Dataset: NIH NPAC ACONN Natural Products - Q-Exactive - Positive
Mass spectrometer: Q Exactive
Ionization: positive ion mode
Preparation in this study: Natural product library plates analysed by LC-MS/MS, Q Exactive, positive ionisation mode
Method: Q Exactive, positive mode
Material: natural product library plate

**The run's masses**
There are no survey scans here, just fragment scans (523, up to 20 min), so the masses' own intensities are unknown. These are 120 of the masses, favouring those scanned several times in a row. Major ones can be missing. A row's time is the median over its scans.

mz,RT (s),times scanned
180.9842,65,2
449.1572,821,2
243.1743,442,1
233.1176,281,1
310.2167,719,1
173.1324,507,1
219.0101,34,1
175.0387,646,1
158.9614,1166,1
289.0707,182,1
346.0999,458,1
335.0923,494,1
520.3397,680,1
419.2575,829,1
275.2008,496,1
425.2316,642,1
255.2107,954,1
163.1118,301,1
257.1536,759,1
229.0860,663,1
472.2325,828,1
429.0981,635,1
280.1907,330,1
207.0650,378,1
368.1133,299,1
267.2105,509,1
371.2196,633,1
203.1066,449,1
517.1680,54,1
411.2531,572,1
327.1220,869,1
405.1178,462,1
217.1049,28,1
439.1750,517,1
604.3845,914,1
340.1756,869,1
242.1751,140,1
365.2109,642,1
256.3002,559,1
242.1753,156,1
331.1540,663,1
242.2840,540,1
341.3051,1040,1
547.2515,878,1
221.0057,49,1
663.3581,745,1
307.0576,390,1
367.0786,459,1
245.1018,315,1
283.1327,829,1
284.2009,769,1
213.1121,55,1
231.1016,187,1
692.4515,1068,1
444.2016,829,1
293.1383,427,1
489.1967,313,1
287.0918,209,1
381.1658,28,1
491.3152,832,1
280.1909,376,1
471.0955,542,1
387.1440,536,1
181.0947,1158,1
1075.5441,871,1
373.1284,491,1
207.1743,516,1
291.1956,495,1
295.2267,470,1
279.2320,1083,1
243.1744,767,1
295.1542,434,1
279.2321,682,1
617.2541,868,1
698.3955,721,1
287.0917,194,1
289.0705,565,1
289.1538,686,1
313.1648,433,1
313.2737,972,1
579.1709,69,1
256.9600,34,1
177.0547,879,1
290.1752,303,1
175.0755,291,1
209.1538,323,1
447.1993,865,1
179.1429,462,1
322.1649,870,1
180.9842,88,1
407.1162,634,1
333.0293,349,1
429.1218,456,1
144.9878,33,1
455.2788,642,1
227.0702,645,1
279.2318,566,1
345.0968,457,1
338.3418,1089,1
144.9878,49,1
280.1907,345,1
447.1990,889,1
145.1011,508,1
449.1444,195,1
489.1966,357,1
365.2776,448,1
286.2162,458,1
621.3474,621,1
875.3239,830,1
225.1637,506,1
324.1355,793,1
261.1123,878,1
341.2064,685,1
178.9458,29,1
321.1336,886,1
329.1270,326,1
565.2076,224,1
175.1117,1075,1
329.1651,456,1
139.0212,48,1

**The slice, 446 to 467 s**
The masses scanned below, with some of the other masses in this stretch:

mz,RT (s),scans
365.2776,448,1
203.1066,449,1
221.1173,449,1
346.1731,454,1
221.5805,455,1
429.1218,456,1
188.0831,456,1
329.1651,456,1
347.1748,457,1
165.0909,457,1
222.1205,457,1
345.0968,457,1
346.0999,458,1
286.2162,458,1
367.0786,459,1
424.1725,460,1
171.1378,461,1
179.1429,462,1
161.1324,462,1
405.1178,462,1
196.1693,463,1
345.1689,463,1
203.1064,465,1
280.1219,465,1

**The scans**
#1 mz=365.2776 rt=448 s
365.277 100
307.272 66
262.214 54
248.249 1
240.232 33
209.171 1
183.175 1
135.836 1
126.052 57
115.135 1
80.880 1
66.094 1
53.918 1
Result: Lauramidopropyl betaine, CCCCCCCCCCCC(=O)NCCC[N+](C)(C)CC(=O)[O-] or a close isomer (C19H38N2O3, [M+Na]+). Likely class: Carboxylic acids and derivatives.
Peak formulas, by exact mass: m/z 365.277 C19H38N2NaO3+ precursor; m/z 307.272 C17H36N2NaO+ loss of C2H2O2; m/z 262.214 C15H29NNaO+; m/z 240.232 C15H30NO+; m/z 126.052 C4H9NNaO2+

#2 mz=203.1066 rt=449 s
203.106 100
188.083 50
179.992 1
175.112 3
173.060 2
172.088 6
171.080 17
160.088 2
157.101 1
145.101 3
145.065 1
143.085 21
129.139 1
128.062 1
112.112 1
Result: The ion is C13H15O2+.
Peak formulas, by exact mass: m/z 203.106 C13H15O2+ precursor; m/z 188.083 C12H12O2+•; m/z 175.112 C12H15O+ loss of CO; m/z 172.088 C12H12O+•; m/z 171.080 C12H11O+ loss of CH4O; m/z 145.101 C11H13+ loss of C2H2O2; m/z 143.085 C11H11+ loss of C2H4O2

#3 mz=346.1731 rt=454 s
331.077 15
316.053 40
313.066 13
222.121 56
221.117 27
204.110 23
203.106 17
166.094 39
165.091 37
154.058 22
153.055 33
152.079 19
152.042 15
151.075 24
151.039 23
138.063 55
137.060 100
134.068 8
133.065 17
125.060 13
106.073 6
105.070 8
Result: By mass alone: 153.055 C8H9O3+, 125.060 C7H9O2+, 105.070 C8H9+.

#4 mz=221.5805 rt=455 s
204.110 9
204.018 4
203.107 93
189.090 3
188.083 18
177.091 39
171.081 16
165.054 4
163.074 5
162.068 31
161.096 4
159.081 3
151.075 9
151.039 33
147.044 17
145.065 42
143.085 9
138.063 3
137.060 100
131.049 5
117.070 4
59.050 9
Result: Not annotated.

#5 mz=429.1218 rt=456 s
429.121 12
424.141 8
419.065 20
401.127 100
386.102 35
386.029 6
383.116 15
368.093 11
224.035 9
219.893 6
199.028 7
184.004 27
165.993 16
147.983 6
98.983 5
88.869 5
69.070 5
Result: Neutral losses: CO to 401.127, CH2O2 to 383.116.

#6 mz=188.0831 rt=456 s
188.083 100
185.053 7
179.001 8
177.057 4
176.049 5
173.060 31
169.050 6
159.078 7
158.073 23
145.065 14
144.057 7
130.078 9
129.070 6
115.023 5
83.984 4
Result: Likely calcium adduct ion: CaC6H16N2O2+.

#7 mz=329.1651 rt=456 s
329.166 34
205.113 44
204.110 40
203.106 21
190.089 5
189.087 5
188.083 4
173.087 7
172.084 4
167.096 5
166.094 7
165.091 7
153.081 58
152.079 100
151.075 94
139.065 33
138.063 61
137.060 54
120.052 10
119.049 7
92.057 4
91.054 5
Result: Unassigned.

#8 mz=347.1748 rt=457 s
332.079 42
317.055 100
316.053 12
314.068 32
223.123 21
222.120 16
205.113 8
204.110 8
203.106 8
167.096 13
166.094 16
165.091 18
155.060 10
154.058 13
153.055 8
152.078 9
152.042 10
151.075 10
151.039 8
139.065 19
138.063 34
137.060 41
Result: By mass alone: 151.075 C9H11O2+, 137.060 C8H9O2+.

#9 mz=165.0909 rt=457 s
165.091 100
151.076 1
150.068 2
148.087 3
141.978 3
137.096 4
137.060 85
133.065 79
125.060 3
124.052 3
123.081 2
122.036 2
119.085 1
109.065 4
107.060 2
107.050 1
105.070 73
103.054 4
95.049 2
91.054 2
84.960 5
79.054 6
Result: [M+H]+ of Isoeugenol (C10H12O2); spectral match. CC=Cc1ccc(O)c(OC)c1. Compound class: Benzenoids / Phenols.
Peak formulas, by exact mass: m/z 165.091 C10H13O2+ precursor; m/z 137.060 C8H9O2+ loss of C2H4; m/z 133.065 C9H9O+ loss of CH4O; m/z 109.065 C7H9O+ loss of C3H4O; m/z 105.070 C8H9+ loss of C2H4O2

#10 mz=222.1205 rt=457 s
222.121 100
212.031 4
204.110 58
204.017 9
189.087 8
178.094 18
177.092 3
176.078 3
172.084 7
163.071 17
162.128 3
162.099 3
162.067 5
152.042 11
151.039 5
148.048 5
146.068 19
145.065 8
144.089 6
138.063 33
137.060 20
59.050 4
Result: The ion is C13H17O3+. What was isolated is the M+1 isotope of that ion.

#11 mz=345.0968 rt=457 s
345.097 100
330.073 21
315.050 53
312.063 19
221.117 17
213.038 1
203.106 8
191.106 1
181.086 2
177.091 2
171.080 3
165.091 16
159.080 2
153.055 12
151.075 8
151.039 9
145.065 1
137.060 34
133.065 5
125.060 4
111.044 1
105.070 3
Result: [M+H]+ of C18H16O7. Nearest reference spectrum Nevadensin, COc1ccc(-c2cc(=O)c3c(O)c(OC)c(O)c(OC)c3o2)cc1; the fit is partial, so an isomer is as likely. Class: Phenylpropanoids and polyketides > Flavonoids.
Peak formulas, by exact mass: m/z 345.097 C18H17O7+ precursor; m/z 330.073 C17H14O7+•; m/z 315.050 C16H11O7+ loss of C2H6; m/z 312.063 C17H12O6+•; m/z 165.091 C10H13O2+; m/z 153.055 C8H9O3+; m/z 151.075 C9H11O2+; m/z 137.060 C8H9O2+

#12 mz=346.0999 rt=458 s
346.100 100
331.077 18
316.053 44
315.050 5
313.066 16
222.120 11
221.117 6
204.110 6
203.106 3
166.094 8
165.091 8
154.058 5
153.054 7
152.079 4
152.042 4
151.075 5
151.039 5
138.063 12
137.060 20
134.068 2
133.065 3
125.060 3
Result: The ion is C18H17O7+. What was isolated is the M+1 isotope of that ion.

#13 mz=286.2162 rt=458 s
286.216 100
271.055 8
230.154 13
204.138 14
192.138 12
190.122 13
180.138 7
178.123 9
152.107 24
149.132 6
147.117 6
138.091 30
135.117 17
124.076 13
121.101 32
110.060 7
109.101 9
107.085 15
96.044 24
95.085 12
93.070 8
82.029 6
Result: The ion is C19H28NO+.
Peak formulas, by exact mass: m/z 286.216 C19H28NO+ precursor; m/z 230.154 C15H20NO+ loss of C4H8; m/z 204.138 C13H18NO+ loss of C6H10; m/z 192.138 C12H18NO+ loss of C7H10; m/z 190.122 C12H16NO+ loss of C7H12; m/z 180.138 C11H18NO+; m/z 178.123 C11H16NO+; m/z 152.107 C9H14NO+; m/z 149.132 C11H17+; m/z 147.117 C11H15+; m/z 138.091 C8H12NO+; m/z 135.117 C10H15+; m/z 124.076 C7H10NO+; m/z 121.101 C9H13+; m/z 110.060 C6H8NO+; m/z 109.101 C8H13+; m/z 107.085 C8H11+; m/z 96.044 C5H6NO+; m/z 95.085 C7H11+; m/z 93.070 C7H9+; m/z 82.029 C4H4NO+

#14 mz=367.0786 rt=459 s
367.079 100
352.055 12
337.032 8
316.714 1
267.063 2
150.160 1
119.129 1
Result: Comes out with scan 11, and together they fit one molecule, C18H16O7, as [M+H]+ there and [M+Na]+ here. So this ion is probably C18H16NaO7+.
Ranked candidates for C18H16O7 [M+Na]+: Ayanin, COc1cc(O)c2c(=O)c(OC)c(-c3ccc(OC)c(O)c3)oc2c1: 0.46; Pachypodol, COc1cc(O)c2c(=O)c(OC)c(-c3ccc(O)c(OC)c3)oc2c1: 0.17; Panchovillin, COc1cc(-c2coc3cc(O)cc(O)c3c2=O)cc(OC)c1OC: 0.06; none of these: 0.31
Peak formulas, by exact mass: m/z 367.079 C18H16NaO7+ precursor; m/z 352.055 C17H13NaO7+•; m/z 337.032 C16H10NaO7+ loss of C2H6; m/z 267.063 C14H12NaO4+

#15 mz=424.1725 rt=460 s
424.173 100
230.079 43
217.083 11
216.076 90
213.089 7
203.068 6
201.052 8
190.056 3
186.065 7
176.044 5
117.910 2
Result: Ranked ion formulas (unconfirmed): C22H27NNaO6+ 0.16.

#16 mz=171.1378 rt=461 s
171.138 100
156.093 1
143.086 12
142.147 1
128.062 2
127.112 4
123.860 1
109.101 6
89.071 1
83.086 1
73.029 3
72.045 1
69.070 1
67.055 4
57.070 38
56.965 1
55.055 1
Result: Tentatively 2-hydroxyethyl octanoate, CCCCCCCC(=O)OCCO (C10H20O3, [M+H-H2O]+).
Ranked candidates for C10H20O3 [M+H-H2O]+: 2-hydroxyethyl octanoate, CCCCCCCC(=O)OCCO: 0.51; none of these: 0.49
Peak formulas, by exact mass: m/z 171.138 C10H19O2+ precursor; m/z 127.112 C8H15O+ loss of C2H4O; m/z 109.101 C8H13+ loss of C2H6O2; m/z 73.029 C3H5O2+ loss of C7H14; m/z 67.055 C5H7+; m/z 57.070 C4H9+

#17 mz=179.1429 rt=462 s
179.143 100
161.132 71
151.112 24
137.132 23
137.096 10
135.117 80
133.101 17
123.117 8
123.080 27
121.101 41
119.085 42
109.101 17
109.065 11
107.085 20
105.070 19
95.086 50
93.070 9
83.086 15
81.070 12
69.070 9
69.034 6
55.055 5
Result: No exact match. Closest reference: Dihydrojasmonic Acid, CCCCCC1C(=O)CCC1CC(=O)O ([M+H-2H2O]+ 177.1274), shifted by +2.0157 (+H2). Ion formula C12H19O+. Reads as two more hydrogens (a reduced form). The scaffold is a hypothesis.
Peak formulas, by exact mass: m/z 179.143 C12H19O+ precursor; m/z 161.132 C12H17+ loss of H2O; m/z 151.112 C10H15O+ loss of C2H4; m/z 137.132 C10H17+ loss of C2H2O; m/z 137.096 C9H13O+ loss of C3H6; m/z 135.117 C10H15+ loss of C2H4O; m/z 133.101 C10H13+ loss of C2H6O; m/z 123.117 C9H15+ loss of C3H4O; m/z 123.080 C8H11O+ loss of C4H8; m/z 121.101 C9H13+ loss of C3H6O; m/z 119.085 C9H11+ loss of C3H8O; m/z 109.101 C8H13+ loss of C4H6O; m/z 109.065 C7H9O+ loss of C5H10; m/z 107.085 C8H11+ loss of C4H8O; m/z 105.070 C8H9+ loss of C4H10O; m/z 95.086 C7H11+ loss of C5H8O; m/z 93.070 C7H9+ loss of C5H10O; m/z 83.086 C6H11+ loss of C6H8O; m/z 81.070 C6H9+ loss of C6H10O; m/z 69.070 C5H9+; m/z 69.034 C4H5O+; m/z 55.055 C4H7+

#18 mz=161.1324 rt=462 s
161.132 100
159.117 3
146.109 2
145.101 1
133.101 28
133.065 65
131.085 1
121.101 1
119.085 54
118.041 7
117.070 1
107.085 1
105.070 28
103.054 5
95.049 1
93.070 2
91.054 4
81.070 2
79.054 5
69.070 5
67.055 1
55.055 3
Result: The ion is C12H17+.
Ranked candidates for C12H18O [M+H-H2O]+: 1-ethenyl-2-methyl-5-prop-1-en-2-ylcyclohex-2-en-1-ol, C=CC1(O)CC(C(=C)C)CC=C1C: 0.13; CC1(C)C2CC=C(C3(O)CC3)C1C2: 0.07; 3-(6,6-dimethyl-2-bicyclo[3.1.1]hept-2-enyl)prop-2-en-1-ol, CC1(C)C2CC=C(C=CCO)C1C2: 0.04; 4,7-dimethyl-2,3,4,4a,5,6-hexahydronaphthalen-2-ol, CC1=CC2=CC(O)CC(C)C2CC1: 0.03; none of these: 0.73
Peak formulas, by exact mass: m/z 161.132 C12H17+ precursor; m/z 133.101 C10H13+ loss of C2H4; m/z 119.085 C9H11+ loss of C3H6; m/z 105.070 C8H9+ loss of C4H8; m/z 103.054 C8H7+ loss of C4H10; m/z 91.054 C7H7+ loss of C5H10; m/z 79.054 C6H7+ loss of C6H10; m/z 69.070 C5H9+ loss of C7H8; m/z 55.055 C4H7+

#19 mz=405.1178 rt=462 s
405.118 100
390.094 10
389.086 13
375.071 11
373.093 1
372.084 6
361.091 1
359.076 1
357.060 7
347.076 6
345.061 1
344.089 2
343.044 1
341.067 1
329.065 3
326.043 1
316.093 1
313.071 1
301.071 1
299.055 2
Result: Tentatively 5,3'-Dihydroxy-3,6,7,4',5'-pentamethoxyflavone, COc1cc(-c2oc3cc(OC)c(OC)c(O)c3c(=O)c2OC)cc(O)c1OC or a related isomer (C20H20O9, [M+H]+). Likely class: Flavonoids.
Peak formulas, by exact mass: m/z 405.118 C20H21O9+ precursor; m/z 390.094 C19H18O9+•; m/z 389.086 C19H17O9+ loss of CH4; m/z 375.071 C18H15O9+ loss of C2H6; m/z 373.093 C19H17O8+ loss of CH4O; m/z 372.084 C19H16O8+•; m/z 361.091 C18H17O8+ loss of C2H4O; m/z 359.076 C18H15O8+ loss of C2H6O; m/z 357.060 C18H13O8+; m/z 347.076 C17H15O8+ loss of C3H6O; m/z 345.061 C17H13O8+ loss of C3H8O; m/z 344.089 C18H16O7+•; m/z 329.065 C17H13O7+ loss of C3H8O2; m/z 313.071 C17H13O6+ loss of C3H8O3; m/z 301.071 C16H13O6+; m/z 299.055 C16H11O6+

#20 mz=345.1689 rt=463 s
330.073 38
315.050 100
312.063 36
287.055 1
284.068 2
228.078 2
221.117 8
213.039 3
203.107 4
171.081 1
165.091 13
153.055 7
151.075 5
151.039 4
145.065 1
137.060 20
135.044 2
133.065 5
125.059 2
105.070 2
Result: By mass alone: 165.091 C10H13O2+, 153.055 C8H9O3+, 137.060 C8H9O2+.

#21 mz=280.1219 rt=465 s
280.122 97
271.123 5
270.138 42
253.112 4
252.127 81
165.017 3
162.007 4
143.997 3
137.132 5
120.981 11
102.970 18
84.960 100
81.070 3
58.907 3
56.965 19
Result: Neutral losses: CO to 252.127. By mass alone: 137.132 C10H17+.

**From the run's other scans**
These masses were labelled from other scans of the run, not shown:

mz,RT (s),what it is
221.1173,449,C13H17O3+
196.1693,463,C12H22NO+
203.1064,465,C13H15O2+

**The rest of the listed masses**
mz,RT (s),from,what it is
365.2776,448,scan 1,"Lauramidopropyl betaine or an isomer, C19H38N2O3 [M+Na]+, usually a lab contaminant"
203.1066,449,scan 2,C13H15O2+
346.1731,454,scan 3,unlabelled
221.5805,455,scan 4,unlabelled
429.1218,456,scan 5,unlabelled
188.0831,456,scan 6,probably a calcium adduct ion
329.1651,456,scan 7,unlabelled
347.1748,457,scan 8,unlabelled
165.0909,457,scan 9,"putatively Isoeugenol, C10H12O2 [M+H]+"
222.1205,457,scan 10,perhaps an isotope peak of C13H17O3+
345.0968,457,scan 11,"tentatively Nevadensin or an isomer, C18H16O7 [M+H]+"
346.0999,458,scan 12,perhaps an isotope peak of C18H17O7+
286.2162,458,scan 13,C19H28NO+
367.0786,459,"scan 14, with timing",probably [M+Na]+ of the molecule that gives 345.0968 (tentatively Nevadensin or an isomer)
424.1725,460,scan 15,unlabelled
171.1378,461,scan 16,"tentatively 2-hydroxyethyl octanoate, C10H20O3 [M+H-H2O]+"
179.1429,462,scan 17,C12H19O+
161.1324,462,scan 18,C12H17+
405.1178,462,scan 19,"tentatively 5,3'-Dihydroxy-3,6,7,4',5'-pentamethoxyflavone or an isomer, C20H20O9 [M+H]+"
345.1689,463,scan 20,unlabelled
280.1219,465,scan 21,unlabelled

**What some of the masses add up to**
- At 457 s, 2 masses probably come from one molecule, tentatively Nevadensin or an isomer (C18H16O7): 345.0968 [M+H]+ and 367.0786 [M+Na]+.